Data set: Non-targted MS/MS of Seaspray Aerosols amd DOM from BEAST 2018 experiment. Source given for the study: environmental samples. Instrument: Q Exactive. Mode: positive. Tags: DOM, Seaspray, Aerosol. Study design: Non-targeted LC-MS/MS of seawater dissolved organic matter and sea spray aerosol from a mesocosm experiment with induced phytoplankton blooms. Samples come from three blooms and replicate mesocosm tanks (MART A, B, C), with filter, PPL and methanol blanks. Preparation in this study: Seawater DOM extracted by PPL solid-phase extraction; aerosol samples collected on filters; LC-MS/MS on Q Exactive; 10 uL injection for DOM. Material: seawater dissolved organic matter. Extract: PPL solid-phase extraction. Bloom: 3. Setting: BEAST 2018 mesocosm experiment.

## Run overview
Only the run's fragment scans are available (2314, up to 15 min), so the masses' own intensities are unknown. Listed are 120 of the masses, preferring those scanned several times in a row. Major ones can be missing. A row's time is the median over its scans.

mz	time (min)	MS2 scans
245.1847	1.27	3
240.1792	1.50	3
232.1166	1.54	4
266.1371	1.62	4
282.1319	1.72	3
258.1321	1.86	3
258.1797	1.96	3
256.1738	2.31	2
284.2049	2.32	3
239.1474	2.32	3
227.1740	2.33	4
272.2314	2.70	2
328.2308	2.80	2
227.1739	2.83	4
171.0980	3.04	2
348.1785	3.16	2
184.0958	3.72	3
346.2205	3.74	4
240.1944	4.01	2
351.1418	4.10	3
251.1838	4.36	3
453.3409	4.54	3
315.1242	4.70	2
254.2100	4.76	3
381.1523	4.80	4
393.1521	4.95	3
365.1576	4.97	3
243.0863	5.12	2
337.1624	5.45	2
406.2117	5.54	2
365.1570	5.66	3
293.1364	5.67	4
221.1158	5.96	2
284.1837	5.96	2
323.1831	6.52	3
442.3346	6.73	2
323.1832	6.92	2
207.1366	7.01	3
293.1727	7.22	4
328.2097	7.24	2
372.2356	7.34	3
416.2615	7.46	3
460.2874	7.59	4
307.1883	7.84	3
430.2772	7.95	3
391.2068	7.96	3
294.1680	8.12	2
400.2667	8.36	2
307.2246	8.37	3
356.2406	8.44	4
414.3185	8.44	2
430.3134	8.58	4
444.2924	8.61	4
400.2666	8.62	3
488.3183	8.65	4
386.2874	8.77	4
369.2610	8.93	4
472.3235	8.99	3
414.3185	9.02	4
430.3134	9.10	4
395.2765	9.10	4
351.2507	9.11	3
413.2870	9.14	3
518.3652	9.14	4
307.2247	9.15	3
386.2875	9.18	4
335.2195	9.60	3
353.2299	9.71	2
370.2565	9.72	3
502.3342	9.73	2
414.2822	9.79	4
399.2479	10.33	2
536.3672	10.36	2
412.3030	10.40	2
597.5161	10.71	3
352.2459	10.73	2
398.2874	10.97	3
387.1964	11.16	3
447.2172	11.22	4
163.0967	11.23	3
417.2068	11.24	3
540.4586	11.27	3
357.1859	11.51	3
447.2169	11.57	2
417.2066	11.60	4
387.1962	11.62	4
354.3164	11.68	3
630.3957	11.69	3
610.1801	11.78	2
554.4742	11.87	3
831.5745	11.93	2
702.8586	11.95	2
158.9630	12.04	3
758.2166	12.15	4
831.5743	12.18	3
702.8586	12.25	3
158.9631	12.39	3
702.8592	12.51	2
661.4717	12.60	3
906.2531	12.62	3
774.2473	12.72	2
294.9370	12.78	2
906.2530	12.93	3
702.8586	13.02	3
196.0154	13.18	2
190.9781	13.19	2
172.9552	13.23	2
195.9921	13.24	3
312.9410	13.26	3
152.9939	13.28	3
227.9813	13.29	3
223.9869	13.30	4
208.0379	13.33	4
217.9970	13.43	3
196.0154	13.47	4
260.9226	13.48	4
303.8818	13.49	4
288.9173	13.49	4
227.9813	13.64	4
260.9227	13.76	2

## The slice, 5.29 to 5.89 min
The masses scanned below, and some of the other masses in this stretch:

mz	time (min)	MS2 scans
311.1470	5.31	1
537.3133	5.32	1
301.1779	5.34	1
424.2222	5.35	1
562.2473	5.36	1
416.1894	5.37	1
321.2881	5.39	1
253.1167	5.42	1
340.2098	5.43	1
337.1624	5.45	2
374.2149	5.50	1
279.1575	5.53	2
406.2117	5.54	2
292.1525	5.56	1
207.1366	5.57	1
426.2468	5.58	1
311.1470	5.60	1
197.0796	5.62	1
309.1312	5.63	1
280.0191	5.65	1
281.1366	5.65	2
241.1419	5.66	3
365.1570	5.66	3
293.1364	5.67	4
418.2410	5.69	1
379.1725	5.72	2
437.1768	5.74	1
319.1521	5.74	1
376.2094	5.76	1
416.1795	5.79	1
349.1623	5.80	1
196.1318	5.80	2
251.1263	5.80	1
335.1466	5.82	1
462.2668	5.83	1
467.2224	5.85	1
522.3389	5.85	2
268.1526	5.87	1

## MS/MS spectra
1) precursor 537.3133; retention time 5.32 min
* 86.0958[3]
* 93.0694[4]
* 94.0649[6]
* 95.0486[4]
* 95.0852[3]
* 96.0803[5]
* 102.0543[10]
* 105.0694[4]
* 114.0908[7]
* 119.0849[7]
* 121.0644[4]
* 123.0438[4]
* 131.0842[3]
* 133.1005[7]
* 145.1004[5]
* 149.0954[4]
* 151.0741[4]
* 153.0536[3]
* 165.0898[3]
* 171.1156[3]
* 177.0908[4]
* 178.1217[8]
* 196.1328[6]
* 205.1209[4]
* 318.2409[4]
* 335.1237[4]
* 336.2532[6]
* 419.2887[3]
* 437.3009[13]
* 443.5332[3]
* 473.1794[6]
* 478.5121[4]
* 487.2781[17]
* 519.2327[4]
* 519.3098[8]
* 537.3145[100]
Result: Composition C28H45N2O8+; not identified further. This scan alone may not settle the call. Confidence 0.96.
Annotated peaks: 537.3145 C28H45N2O8+ precursor | 487.2781 C27H39N2O6+ | 419.2887 C24H39N2O4+ | 336.2532 C23H32N2+• | 318.2409 C20H32NO2+ | 205.1209 C13H17O2+ | 196.1328 C11H18NO2+ | 178.1217 C11H16NO+ | 177.0908 C11H13O2+ | 171.1156 C13H15+ | 165.0898 C10H13O2+ | 153.0536 C8H9O3+ | 151.0741 C9H11O2+ | 149.0954 C10H13O+ | 145.1004 C11H13+ | 133.1005 C10H13+ | 131.0842 C10H11+ | 123.0438 C7H7O2+ | 121.0644 C8H9O+ | 119.0849 C9H11+ | 114.0908 C6H12NO+ | 105.0694 C8H9+ | 102.0543 C4H8NO2+ | 96.0803 C6H10N+ | 95.0852 C7H11+ | 95.0486 C6H7O+ | 94.0649 C6H8N+ | 93.0694 C7H9+ | 86.0958 C5H12N+

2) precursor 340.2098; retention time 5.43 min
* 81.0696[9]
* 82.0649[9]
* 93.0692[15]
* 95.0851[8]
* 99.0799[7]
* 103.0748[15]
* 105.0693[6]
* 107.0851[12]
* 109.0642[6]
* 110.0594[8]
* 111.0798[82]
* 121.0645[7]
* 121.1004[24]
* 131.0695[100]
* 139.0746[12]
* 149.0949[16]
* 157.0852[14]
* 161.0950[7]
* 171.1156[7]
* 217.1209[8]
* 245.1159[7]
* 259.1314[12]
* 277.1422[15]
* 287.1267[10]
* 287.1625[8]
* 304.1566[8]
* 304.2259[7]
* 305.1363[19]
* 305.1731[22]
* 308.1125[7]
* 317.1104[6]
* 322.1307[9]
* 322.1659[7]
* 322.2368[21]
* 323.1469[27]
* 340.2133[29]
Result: Tentative composition C18H30NO5+. Confidence 0.59.
Annotated peaks: 340.2133 C18H30NO5+ precursor | 305.1731 C18H25O4+ (H2O + NH3 lost) | 287.1625 C18H23O3+ (2 H2O + NH3 lost) | 277.1422 C16H21O4+ | 259.1314 C16H19O3+ | 245.1159 C15H17O3+ | 171.1156 C13H15+ | 161.0950 C11H13O+ | 157.0852 C8H13O3+ | 149.0949 C10H13O+ | 139.0746 C8H11O2+ | 131.0695 C6H11O3+ | 121.1004 C9H13+ | 121.0645 C8H9O+ | 111.0798 C7H11O+ | 110.0594 C6H8NO+ | 109.0642 C7H9O+ | 107.0851 C8H11+ | 105.0693 C8H9+ | 103.0748 C5H11O2+ | 99.0799 C6H11O+ | 95.0851 C7H11+ | 93.0692 C7H9+ | 82.0649 C5H8N+ | 81.0696 C6H9+

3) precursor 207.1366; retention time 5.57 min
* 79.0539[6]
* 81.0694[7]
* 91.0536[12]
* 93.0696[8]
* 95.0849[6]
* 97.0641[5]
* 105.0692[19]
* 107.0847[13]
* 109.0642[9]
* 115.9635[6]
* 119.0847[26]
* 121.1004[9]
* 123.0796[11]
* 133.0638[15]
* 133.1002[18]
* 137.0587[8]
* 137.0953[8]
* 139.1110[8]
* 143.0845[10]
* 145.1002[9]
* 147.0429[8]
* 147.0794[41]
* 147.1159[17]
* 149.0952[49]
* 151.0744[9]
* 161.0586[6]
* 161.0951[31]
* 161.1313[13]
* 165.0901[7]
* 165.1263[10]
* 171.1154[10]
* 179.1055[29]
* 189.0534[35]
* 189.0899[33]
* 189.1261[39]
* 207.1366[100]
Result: Composition C13H19O2+; not identified further. Confidence 1.00.
Annotated peaks: 207.1366 C13H19O2+ precursor | 189.1261 C13H17O+ (H2O lost) | 179.1055 C11H15O2+ (C2H4 lost) | 171.1154 C13H15+ (2 H2O lost) | 165.1263 C11H17O+ (C2H2O lost) | 165.0901 C10H13O2+ (C3H6 lost) | 161.1313 C12H17+ (CH2O2 lost) | 161.0951 C11H13O+ (C2H6O lost) | 151.0744 C9H11O2+ (C4H8 lost) | 149.0952 C10H13O+ (C3H6O lost) | 147.1159 C11H15+ (C2H4O2 lost) | 147.0794 C10H11O+ (C3H8O lost) | 145.1002 C11H13+ (C2H6O2 lost) | 143.0845 C11H11+ | 139.1110 C9H15O+ (C4H4O lost) | 137.0953 C9H13O+ (C4H6O lost) | 137.0587 C8H9O2+ (C5H10 lost) | 133.1002 C10H13+ (C3H6O2 lost) | 133.0638 C9H9O+ (C4H10O lost) | 123.0796 C8H11O+ (C5H8O lost) | 121.1004 C9H13+ (C4H6O2 lost) | 119.0847 C9H11+ (C4H8O2 lost) | 109.0642 C7H9O+ (C6H10O lost) | 107.0847 C8H11+ | 105.0692 C8H9+ | 97.0641 C6H9O+ | 95.0849 C7H11+ | 93.0696 C7H9+ | 91.0536 C7H7+ | 81.0694 C6H9+ | 79.0539 C6H7+
Structure candidates for C13H18O2 [M+H]+, most likely first: 3,5,5-trimethyl-4-[(E)-3-oxobut-1-enyl]cyclohex-3-en-1-one, CC(=O)C=CC1=C(C)CC(=O)CC1(C)C: 0.06 | 4-Oxo-b-ionone, CC(=O)C=CC1=C(C)C(=O)CCC1(C)C: 0.04 | not listed: 0.90

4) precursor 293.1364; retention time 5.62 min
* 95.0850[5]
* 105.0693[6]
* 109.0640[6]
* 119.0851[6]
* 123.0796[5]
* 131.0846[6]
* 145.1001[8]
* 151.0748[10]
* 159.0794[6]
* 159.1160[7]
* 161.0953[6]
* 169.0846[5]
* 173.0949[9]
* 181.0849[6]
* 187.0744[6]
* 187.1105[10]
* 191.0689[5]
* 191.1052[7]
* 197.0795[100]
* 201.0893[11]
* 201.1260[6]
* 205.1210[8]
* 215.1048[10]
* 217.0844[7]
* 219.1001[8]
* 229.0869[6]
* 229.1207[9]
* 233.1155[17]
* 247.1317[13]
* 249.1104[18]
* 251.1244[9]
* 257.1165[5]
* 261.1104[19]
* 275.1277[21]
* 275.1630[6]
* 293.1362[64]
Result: Composition C16H21O5+; not identified further. Confidence 0.99.
Annotated peaks: 293.1362 C16H21O5+ precursor | 261.1104 C15H17O4+ (CH4O lost) | 257.1165 C16H17O3+ (2 H2O lost) | 249.1104 C14H17O4+ (C2H4O lost) | 247.1317 C15H19O3+ (CH2O2 lost) | 233.1155 C14H17O3+ (C2H4O2 lost) | 229.1207 C15H17O2+ (CH2O2 + H2O lost) | 219.1001 C13H15O3+ (C3H6O2 lost) | 217.0844 C13H13O3+ (C3H8O2 lost) | 215.1048 C14H15O2+ (C2H6O3 lost) | 205.1210 C13H17O2+ (C3H4O3 lost) | 201.1260 C14H17O+ (C2H4O4 lost) | 201.0893 C13H13O2+ (C3H8O3 lost) | 197.0795 C10H13O4+ (C6H8O lost) | 191.1052 C12H15O2+ | 191.0689 C11H11O3+ | 187.1105 C13H15O+ | 187.0744 C12H11O2+ | 181.0849 C10H13O3+ | 173.0949 C12H13O+ | 169.0846 C9H13O3+ | 161.0953 C11H13O+ | 159.1160 C12H15+ | 159.0794 C11H11O+ | 151.0748 C9H11O2+ | 145.1001 C11H13+ | 131.0846 C10H11+ | 123.0796 C8H11O+ | 119.0851 C9H11+ | 109.0640 C7H9O+ | 105.0693 C8H9+ | 95.0850 C7H11+
Structure candidates for C16H22O6 [M+H-H2O]+, most likely first: COc1c(O)c(C)c(CC=C(C)CCC(=O)O)c(O)c1OC: 0.28 | COc1c(O)c(C)c2c(c1OC)OC(C)(CCC(=O)O)CC2: 0.10 | not listed: 0.62

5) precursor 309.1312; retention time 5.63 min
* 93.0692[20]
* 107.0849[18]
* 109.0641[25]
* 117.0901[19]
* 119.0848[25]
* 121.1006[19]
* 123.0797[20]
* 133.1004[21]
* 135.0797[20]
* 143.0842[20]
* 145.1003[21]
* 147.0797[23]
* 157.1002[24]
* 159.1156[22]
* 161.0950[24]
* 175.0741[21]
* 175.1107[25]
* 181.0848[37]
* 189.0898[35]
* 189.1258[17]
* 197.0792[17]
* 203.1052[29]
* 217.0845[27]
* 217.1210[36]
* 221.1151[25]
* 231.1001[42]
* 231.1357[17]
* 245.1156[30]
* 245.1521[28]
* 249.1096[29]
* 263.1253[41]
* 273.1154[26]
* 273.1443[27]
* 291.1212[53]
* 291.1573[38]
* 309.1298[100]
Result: Likely formula C16H20O6 ([M+H]+, ion C16H21O6+). Confidence 0.80.
Annotated peaks: 309.1298 C16H21O6+ precursor | 291.1212 C16H19O5+ (H2O lost) | 263.1253 C15H19O4+ (CH2O2 lost) | 249.1096 C14H17O4+ (C2H4O2 lost) | 245.1156 C15H17O3+ (CH2O2 + H2O lost) | 231.1357 C15H19O2+ (CH2O4 lost) | 231.1001 C14H15O3+ (C2H6O3 lost) | 221.1151 C13H17O3+ (C3H4O3 lost) | 217.1210 C14H17O2+ (C2H4O4 lost) | 217.0845 C13H13O3+ (C3H8O3 lost) | 203.1052 C13H15O2+ | 197.0792 C10H13O4+ | 189.1258 C13H17O+ | 189.0898 C12H13O2+ | 181.0848 C10H13O3+ | 175.1107 C12H15O+ | 175.0741 C11H11O2+ | 161.0950 C11H13O+ | 159.1156 C12H15+ | 157.1002 C12H13+ | 147.0797 C10H11O+ | 145.1003 C11H13+ | 143.0842 C11H11+ | 135.0797 C9H11O+ | 133.1004 C10H13+ | 123.0797 C8H11O+ | 121.1006 C9H13+ | 119.0848 C9H11+ | 117.0901 C6H13O2+ | 109.0641 C7H9O+ | 107.0849 C8H11+ | 93.0692 C7H9+

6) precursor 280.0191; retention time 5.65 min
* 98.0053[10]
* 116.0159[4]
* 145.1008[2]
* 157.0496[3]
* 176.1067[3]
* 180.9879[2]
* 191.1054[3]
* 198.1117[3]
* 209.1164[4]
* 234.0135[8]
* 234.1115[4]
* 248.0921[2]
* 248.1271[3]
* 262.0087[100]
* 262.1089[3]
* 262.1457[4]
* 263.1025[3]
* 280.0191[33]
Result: Neutral losses: H2O to 262.0087. Tentative formulas, best first: C11H10N3O2S2+, score 0.55. Top candidate: [M+H]+ of C11H9N3O2S2. Assuming C11H10N3O2S2+: assigned product ions: 262.0087 C11H8N3OS2+, 234.0135 C10H8N3S2+, 98.0053 C4H4NS+. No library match.

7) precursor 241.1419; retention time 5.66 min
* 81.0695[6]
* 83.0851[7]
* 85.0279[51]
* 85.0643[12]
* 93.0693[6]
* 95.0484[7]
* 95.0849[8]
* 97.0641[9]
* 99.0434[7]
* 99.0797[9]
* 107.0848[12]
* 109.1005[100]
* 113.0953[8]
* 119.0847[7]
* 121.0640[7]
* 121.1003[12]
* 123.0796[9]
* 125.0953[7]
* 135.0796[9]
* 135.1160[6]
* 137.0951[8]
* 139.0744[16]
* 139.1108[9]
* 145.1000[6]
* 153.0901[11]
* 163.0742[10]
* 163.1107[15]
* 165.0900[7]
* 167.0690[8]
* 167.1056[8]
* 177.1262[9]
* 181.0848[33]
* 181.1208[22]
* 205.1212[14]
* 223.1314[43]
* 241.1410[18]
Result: Likely formula C13H20O4 ([M+H]+, ion C13H21O4+). Confidence 0.82.
Annotated peaks: 241.1410 C13H21O4+ precursor | 223.1314 C13H19O3+ (H2O lost) | 205.1212 C13H17O2+ (2 H2O lost) | 181.1208 C11H17O2+ (C2H4O2 lost) | 181.0848 C10H13O3+ (C3H8O lost) | 177.1262 C12H17O+ (CH2O2 + H2O lost) | 167.1056 C10H15O2+ (C3H6O2 lost) | 167.0690 C9H11O3+ (C4H10O lost) | 165.0900 C10H13O2+ (C3H8O2 lost) | 163.1107 C11H15O+ (C2H6O3 lost) | 163.0742 C10H11O2+ | 153.0901 C9H13O2+ (C4H8O2 lost) | 145.1000 C11H13+ | 139.1108 C9H15O+ | 139.0744 C8H11O2+ | 137.0951 C9H13O+ | 135.1160 C10H15+ | 135.0796 C9H11O+ | 125.0953 C8H13O+ | 123.0796 C8H11O+ | 121.1003 C9H13+ | 121.0640 C8H9O+ | 119.0847 C9H11+ | 113.0953 C7H13O+ | 109.1005 C8H13+ | 107.0848 C8H11+ | 99.0797 C6H11O+ | 99.0434 C5H7O2+ | 97.0641 C6H9O+ | 95.0849 C7H11+ | 95.0484 C6H7O+ | 93.0693 C7H9+ | 85.0643 C5H9O+ | 85.0279 C4H5O2+ | 83.0851 C6H11+ | 81.0695 C6H9+

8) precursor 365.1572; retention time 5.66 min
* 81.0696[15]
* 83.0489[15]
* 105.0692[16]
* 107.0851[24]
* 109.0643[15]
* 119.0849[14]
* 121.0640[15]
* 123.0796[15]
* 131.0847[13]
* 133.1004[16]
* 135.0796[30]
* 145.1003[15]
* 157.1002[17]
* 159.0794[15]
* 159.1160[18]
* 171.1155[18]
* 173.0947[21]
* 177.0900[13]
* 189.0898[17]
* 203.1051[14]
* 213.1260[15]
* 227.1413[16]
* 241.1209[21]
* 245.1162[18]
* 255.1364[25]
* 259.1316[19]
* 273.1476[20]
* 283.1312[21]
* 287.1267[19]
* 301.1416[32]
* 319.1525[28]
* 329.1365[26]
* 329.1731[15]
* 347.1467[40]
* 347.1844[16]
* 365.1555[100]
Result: Likely formula C19H24O7 ([M+H]+, ion C19H25O7+). Confidence 0.86.
Annotated peaks: 365.1555 C19H25O7+ precursor | 347.1467 C19H23O6+ (H2O lost) | 329.1365 C19H21O5+ (2 H2O lost) | 319.1525 C18H23O5+ (CH2O2 lost) | 301.1416 C18H21O4+ (CH2O2 + H2O lost) | 287.1267 C17H19O4+ (C2H6O3 lost) | 283.1312 C18H19O3+ | 273.1476 C17H21O3+ (C2H4O4 lost) | 259.1316 C16H19O3+ | 255.1364 C17H19O2+ | 245.1162 C15H17O3+ | 241.1209 C16H17O2+ | 227.1413 C16H19O+ | 213.1260 C15H17O+ | 203.1051 C13H15O2+ | 189.0898 C12H13O2+ | 177.0900 C11H13O2+ | 173.0947 C12H13O+ | 171.1155 C13H15+ | 159.1160 C12H15+ | 159.0794 C11H11O+ | 157.1002 C12H13+ | 145.1003 C11H13+ | 135.0796 C9H11O+ | 133.1004 C10H13+ | 131.0847 C10H11+ | 123.0796 C8H11O+ | 121.0640 C8H9O+ | 119.0849 C9H11+ | 109.0643 C7H9O+ | 107.0851 C8H11+ | 105.0692 C8H9+ | 83.0489 C5H7O+ | 81.0696 C6H9+

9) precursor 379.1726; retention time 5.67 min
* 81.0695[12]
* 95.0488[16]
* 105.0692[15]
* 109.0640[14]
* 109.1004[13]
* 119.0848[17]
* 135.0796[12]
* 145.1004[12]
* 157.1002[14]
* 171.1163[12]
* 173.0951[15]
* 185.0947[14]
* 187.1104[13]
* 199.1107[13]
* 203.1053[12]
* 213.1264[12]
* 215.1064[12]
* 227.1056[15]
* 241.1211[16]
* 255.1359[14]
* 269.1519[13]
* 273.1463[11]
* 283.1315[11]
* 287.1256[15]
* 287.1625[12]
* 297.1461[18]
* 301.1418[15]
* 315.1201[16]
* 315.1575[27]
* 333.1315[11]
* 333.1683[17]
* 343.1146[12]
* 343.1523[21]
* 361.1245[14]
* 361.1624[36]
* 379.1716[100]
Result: Likely formula C20H26O7 ([M+H]+, ion C20H27O7+). Confidence 0.91.
Annotated peaks: 379.1716 C20H27O7+ precursor | 361.1624 C20H25O6+ (H2O lost) | 343.1523 C20H23O5+ (2 H2O lost) | 333.1683 C19H25O5+ (CH2O2 lost) | 333.1315 C18H21O6+ (C2H6O lost) | 315.1575 C19H23O4+ (CH2O2 + H2O lost) | 315.1201 C18H19O5+ | 301.1418 C18H21O4+ (C2H6O3 lost) | 297.1461 C19H21O3+ | 287.1625 C18H23O3+ (C2H4O4 lost) | 287.1256 C17H19O4+ (C3H8O3 lost) | 283.1315 C18H19O3+ | 273.1463 C17H21O3+ | 269.1519 C18H21O2+ | 255.1359 C17H19O2+ | 241.1211 C16H17O2+ | 227.1056 C15H15O2+ | 213.1264 C15H17O+ | 203.1053 C13H15O2+ | 199.1107 C14H15O+ | 187.1104 C13H15O+ | 185.0947 C13H13O+ | 173.0951 C12H13O+ | 171.1163 C13H15+ | 157.1002 C12H13+ | 145.1004 C11H13+ | 135.0796 C9H11O+ | 119.0848 C9H11+ | 109.1004 C8H13+ | 109.0640 C7H9O+ | 105.0692 C8H9+ | 95.0488 C6H7O+ | 81.0695 C6H9+

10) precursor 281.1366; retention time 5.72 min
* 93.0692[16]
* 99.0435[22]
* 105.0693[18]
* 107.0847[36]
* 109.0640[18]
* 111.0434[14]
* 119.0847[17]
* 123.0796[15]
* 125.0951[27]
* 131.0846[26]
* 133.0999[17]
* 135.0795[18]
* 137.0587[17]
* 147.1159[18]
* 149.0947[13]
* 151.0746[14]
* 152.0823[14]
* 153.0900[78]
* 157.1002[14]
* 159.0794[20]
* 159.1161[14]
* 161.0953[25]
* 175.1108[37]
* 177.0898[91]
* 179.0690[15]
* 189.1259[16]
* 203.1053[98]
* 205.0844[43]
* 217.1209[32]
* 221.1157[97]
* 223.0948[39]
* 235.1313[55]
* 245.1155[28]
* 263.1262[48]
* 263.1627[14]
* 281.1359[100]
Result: Likely formula C15H20O5 ([M+H]+, ion C15H21O5+). Confidence 0.86.
Annotated peaks: 281.1359 C15H21O5+ precursor | 263.1262 C15H19O4+ (H2O lost) | 245.1155 C15H17O3+ (2 H2O lost) | 235.1313 C14H19O3+ (CH2O2 lost) | 223.0948 C12H15O4+ (C3H6O lost) | 221.1157 C13H17O3+ (C2H4O2 lost) | 217.1209 C14H17O2+ (CH2O2 + H2O lost) | 205.0844 C12H13O3+ (C3H8O2 lost) | 203.1053 C13H15O2+ (C2H6O3 lost) | 189.1259 C13H17O+ (C2H4O4 lost) | 179.0690 C10H11O3+ | 177.0898 C11H13O2+ | 175.1108 C12H15O+ | 161.0953 C11H13O+ | 159.1161 C12H15+ | 159.0794 C11H11O+ | 157.1002 C12H13+ | 153.0900 C9H13O2+ | 152.0823 C9H12O2+• | 151.0746 C9H11O2+ | 149.0947 C10H13O+ | 147.1159 C11H15+ | 137.0587 C8H9O2+ | 135.0795 C9H11O+ | 133.0999 C10H13+ | 131.0846 C10H11+ | 125.0951 C8H13O+ | 123.0796 C8H11O+ | 119.0847 C9H11+ | 111.0434 C6H7O2+ | 109.0640 C7H9O+ | 107.0847 C8H11+ | 105.0693 C8H9+ | 99.0435 C5H7O2+ | 93.0692 C7H9+

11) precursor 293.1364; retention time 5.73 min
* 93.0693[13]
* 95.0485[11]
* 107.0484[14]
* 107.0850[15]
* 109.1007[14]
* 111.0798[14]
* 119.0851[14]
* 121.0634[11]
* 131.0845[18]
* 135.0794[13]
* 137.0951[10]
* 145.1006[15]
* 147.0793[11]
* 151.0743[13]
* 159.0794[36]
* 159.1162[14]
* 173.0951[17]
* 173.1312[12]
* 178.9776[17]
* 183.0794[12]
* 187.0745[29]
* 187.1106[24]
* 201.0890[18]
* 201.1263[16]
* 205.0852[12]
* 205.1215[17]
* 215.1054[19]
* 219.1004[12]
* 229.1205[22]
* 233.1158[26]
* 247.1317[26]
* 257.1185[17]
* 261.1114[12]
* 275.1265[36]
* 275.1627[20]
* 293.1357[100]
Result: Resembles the [M+H]+ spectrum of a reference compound (CC1C(=O)OC2C3=C(CO)C(=O)C=CC3(C)CCC12, m/z 263.1278); the precursor differs by +CH2O. Formula C16H20O5, [M+H]+. The scaffold is a hypothesis.
Annotated peaks: 293.1357 C16H21O5+ precursor | 275.1265 C16H19O4+ (H2O lost) | 247.1317 C15H19O3+ (CH2O2 lost) | 233.1158 C14H17O3+ (C2H4O2 lost) | 229.1205 C15H17O2+ (CH2O2 + H2O lost) | 219.1004 C13H15O3+ (C3H6O2 lost) | 215.1054 C14H15O2+ (C2H6O3 lost) | 205.1215 C13H17O2+ (C3H4O3 lost) | 205.0852 C12H13O3+ (C4H8O2 lost) | 201.1263 C14H17O+ (C2H4O4 lost) | 201.0890 C13H13O2+ (C3H8O3 lost) | 187.1106 C13H15O+ | 187.0745 C12H11O2+ | 173.1312 C13H17+ | 173.0951 C12H13O+ | 159.0794 C11H11O+ | 151.0743 C9H11O2+ | 147.0793 C10H11O+ | 145.1006 C11H13+ | 137.0951 C9H13O+ | 135.0794 C9H11O+ | 131.0845 C10H11+ | 121.0634 C8H9O+ | 119.0851 C9H11+ | 111.0798 C7H11O+ | 107.0850 C8H11+ | 107.0484 C7H7O+ | 95.0485 C6H7O+ | 93.0693 C7H9+

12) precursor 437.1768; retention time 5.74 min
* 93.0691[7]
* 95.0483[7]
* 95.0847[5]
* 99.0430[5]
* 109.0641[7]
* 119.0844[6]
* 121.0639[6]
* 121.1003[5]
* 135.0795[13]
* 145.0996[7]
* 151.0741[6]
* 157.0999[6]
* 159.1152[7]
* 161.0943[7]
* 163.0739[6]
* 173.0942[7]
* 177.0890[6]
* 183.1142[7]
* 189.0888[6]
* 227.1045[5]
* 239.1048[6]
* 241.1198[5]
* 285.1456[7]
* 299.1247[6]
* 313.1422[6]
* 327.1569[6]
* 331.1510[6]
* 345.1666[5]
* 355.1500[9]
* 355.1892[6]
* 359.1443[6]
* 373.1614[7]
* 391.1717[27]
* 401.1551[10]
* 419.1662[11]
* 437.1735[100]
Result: Neutral losses: H2O to 419.1662, 2 H2O to 401.1551, CH2O2 to 391.1717, CH2O2 + H2O to 373.1614. By mass alone: 157.0999 C12H13+, 135.0795 C9H11O+, 121.1003 C9H13+, 121.0639 C8H9O+, 119.0844 C9H11+, 109.0641 C7H9O+, 99.0430 C5H7O2+, 95.0847 C7H11+, 95.0483 C6H7O+, 93.0691 C7H9+. No formula scored well. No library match.

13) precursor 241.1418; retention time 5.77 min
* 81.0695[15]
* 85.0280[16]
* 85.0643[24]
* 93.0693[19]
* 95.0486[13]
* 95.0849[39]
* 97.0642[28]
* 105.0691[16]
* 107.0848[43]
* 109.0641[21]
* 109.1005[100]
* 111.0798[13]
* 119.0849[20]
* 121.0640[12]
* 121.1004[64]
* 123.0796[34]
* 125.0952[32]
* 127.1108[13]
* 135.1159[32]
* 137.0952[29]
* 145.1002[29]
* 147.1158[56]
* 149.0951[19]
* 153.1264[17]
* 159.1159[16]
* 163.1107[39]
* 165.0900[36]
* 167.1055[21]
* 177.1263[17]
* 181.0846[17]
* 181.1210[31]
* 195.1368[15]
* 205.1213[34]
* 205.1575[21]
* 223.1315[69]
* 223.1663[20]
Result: Composition C13H21O4+; not identified further. Confidence 0.99.
Annotated peaks: 223.1315 C13H19O3+ (H2O lost) | 205.1213 C13H17O2+ (2 H2O lost) | 195.1368 C12H19O2+ (CH2O2 lost) | 181.1210 C11H17O2+ (C2H4O2 lost) | 181.0846 C10H13O3+ (C3H8O lost) | 177.1263 C12H17O+ (CH2O2 + H2O lost) | 167.1055 C10H15O2+ (C3H6O2 lost) | 165.0900 C10H13O2+ (C3H8O2 lost) | 163.1107 C11H15O+ (C2H6O3 lost) | 159.1159 C12H15+ | 153.1264 C10H17O+ (C3H4O3 lost) | 149.0951 C10H13O+ (C3H8O3 lost) | 147.1158 C11H15+ (C2H6O4 lost) | 145.1002 C11H13+ | 137.0952 C9H13O+ | 135.1159 C10H15+ | 127.1108 C8H15O+ | 125.0952 C8H13O+ | 123.0796 C8H11O+ | 121.1004 C9H13+ | 121.0640 C8H9O+ | 119.0849 C9H11+ | 111.0798 C7H11O+ | 109.1005 C8H13+ | 109.0641 C7H9O+ | 107.0848 C8H11+ | 105.0691 C8H9+ | 97.0642 C6H9O+ | 95.0849 C7H11+ | 95.0486 C6H7O+ | 93.0693 C7H9+ | 85.0643 C5H9O+ | 85.0280 C4H5O2+ | 81.0695 C6H9+

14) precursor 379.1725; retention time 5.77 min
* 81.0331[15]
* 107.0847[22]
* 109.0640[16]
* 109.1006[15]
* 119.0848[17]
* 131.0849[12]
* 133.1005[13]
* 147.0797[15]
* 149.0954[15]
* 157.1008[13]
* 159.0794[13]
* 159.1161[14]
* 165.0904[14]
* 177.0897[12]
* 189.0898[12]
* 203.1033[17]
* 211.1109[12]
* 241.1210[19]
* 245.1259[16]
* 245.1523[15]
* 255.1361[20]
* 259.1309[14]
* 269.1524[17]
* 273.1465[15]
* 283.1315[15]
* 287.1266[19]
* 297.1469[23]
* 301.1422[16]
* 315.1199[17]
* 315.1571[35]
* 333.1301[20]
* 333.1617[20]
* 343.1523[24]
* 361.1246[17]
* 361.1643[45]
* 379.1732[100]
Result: Likely formula C20H26O7 ([M+H]+, ion C20H27O7+). Confidence 0.91.
Annotated peaks: 379.1732 C20H27O7+ precursor | 343.1523 C20H23O5+ (2 H2O lost) | 315.1571 C19H23O4+ (CH2O2 + H2O lost) | 315.1199 C18H19O5+ | 301.1422 C18H21O4+ (C2H6O3 lost) | 297.1469 C19H21O3+ | 287.1266 C17H19O4+ (C3H8O3 lost) | 283.1315 C18H19O3+ | 273.1465 C17H21O3+ | 269.1524 C18H21O2+ | 259.1309 C16H19O3+ | 255.1361 C17H19O2+ | 245.1523 C16H21O2+ | 241.1210 C16H17O2+ | 211.1109 C15H15O+ | 189.0898 C12H13O2+ | 177.0897 C11H13O2+ | 165.0904 C10H13O2+ | 159.1161 C12H15+ | 159.0794 C11H11O+ | 157.1008 C12H13+ | 149.0954 C10H13O+ | 147.0797 C10H11O+ | 133.1005 C10H13+ | 131.0849 C10H11+ | 119.0848 C9H11+ | 109.1006 C8H13+ | 109.0640 C7H9O+ | 107.0847 C8H11+ | 81.0331 C5H5O+

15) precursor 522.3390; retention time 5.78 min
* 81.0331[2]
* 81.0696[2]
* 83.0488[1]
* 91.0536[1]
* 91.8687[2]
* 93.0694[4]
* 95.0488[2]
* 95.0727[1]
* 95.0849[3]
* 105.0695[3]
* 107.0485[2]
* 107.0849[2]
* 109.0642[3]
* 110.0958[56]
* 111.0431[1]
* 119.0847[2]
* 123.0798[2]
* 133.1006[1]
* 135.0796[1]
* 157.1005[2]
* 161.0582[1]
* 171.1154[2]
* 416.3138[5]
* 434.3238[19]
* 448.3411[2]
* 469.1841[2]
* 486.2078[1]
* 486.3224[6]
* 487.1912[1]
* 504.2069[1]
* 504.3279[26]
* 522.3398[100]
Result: Composition C29H48NO7+; not identified further. Confidence 0.99.
Annotated peaks: 522.3398 C29H48NO7+ precursor | 504.3279 C29H46NO6+ (H2O lost) | 434.3238 C26H44NO4+ (C3H4O3 lost) | 416.3138 C26H42NO3+ | 110.0958 C7H12N+ | 109.0642 C7H9O+ | 105.0695 C8H9+ | 95.0849 C7H11+ | 95.0488 C6H7O+ | 93.0694 C7H9+ | 81.0696 C6H9+

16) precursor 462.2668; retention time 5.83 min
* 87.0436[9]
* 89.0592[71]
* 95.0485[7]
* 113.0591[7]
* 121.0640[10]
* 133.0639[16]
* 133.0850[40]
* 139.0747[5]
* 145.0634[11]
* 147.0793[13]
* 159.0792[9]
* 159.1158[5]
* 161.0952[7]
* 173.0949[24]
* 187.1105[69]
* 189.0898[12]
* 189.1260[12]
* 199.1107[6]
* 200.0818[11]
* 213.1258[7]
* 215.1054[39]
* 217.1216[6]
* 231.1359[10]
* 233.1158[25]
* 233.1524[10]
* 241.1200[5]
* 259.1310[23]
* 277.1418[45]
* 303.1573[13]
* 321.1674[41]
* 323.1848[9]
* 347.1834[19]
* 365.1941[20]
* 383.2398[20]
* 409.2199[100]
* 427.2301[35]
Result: Tentative composition C22H40NO9+. Confidence 0.56.
Annotated peaks: 427.2301 C22H35O8+ (H2O + NH3 lost) | 409.2199 C22H33O7+ (2 H2O + NH3 lost) | 383.2398 C21H35O6+ (CH5NO3 lost) | 365.1941 C20H29O6+ | 347.1834 C20H27O5+ | 241.1200 C16H17O2+ | 233.1524 C15H21O2+ | 233.1158 C14H17O3+ | 231.1359 C15H19O2+ | 217.1216 C14H17O2+ | 215.1054 C14H15O2+ | 213.1258 C15H17O+ | 200.0818 C13H12O2+• | 199.1107 C14H15O+ | 189.1260 C13H17O+ | 189.0898 C12H13O2+ | 187.1105 C13H15O+ | 173.0949 C12H13O+ | 161.0952 C11H13O+ | 159.1158 C12H15+ | 159.0792 C11H11O+ | 147.0793 C10H11O+ | 145.0634 C10H9O+ | 139.0747 C8H11O2+ | 133.0850 C6H13O3+ | 133.0639 C9H9O+ | 121.0640 C8H9O+ | 113.0591 C6H9O2+ | 95.0485 C6H7O+ | 89.0592 C4H9O2+ | 87.0436 C4H7O2+

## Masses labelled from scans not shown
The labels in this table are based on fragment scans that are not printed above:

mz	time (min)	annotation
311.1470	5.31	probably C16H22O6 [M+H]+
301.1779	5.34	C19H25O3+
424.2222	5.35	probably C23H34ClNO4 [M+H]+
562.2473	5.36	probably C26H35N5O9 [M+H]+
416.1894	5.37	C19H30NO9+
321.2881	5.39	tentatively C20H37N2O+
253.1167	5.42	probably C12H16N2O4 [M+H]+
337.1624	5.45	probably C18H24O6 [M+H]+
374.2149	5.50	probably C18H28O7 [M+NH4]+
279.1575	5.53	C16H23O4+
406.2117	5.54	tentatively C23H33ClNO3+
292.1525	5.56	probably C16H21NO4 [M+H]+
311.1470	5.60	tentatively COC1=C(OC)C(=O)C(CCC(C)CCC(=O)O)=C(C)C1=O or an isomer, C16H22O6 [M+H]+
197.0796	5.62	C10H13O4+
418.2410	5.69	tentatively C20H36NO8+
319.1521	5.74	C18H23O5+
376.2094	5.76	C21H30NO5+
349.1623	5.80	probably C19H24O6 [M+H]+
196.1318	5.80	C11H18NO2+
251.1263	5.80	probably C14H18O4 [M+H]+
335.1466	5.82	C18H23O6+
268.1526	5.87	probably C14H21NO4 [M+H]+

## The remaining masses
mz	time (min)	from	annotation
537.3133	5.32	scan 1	probably C28H45N2O8+
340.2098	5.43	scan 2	tentatively C18H30NO5+
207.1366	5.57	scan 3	C13H19O2+
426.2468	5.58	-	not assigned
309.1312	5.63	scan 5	probably C16H20O6 [M+H]+
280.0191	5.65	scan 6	not assigned
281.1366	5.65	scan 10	probably C15H20O5 [M+H]+
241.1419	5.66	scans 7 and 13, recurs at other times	probably C13H20O4 [M+H]+ (perhaps background, or a peak's tail)
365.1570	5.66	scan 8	probably C19H24O7 [M+H]+
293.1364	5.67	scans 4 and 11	probably C16H20O5 [M+H]+
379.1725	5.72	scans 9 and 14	probably C20H26O7 [M+H]+
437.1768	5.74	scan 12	not assigned
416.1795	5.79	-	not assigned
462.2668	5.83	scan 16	tentatively C22H40NO9+
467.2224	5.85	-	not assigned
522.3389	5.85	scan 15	C29H48NO7+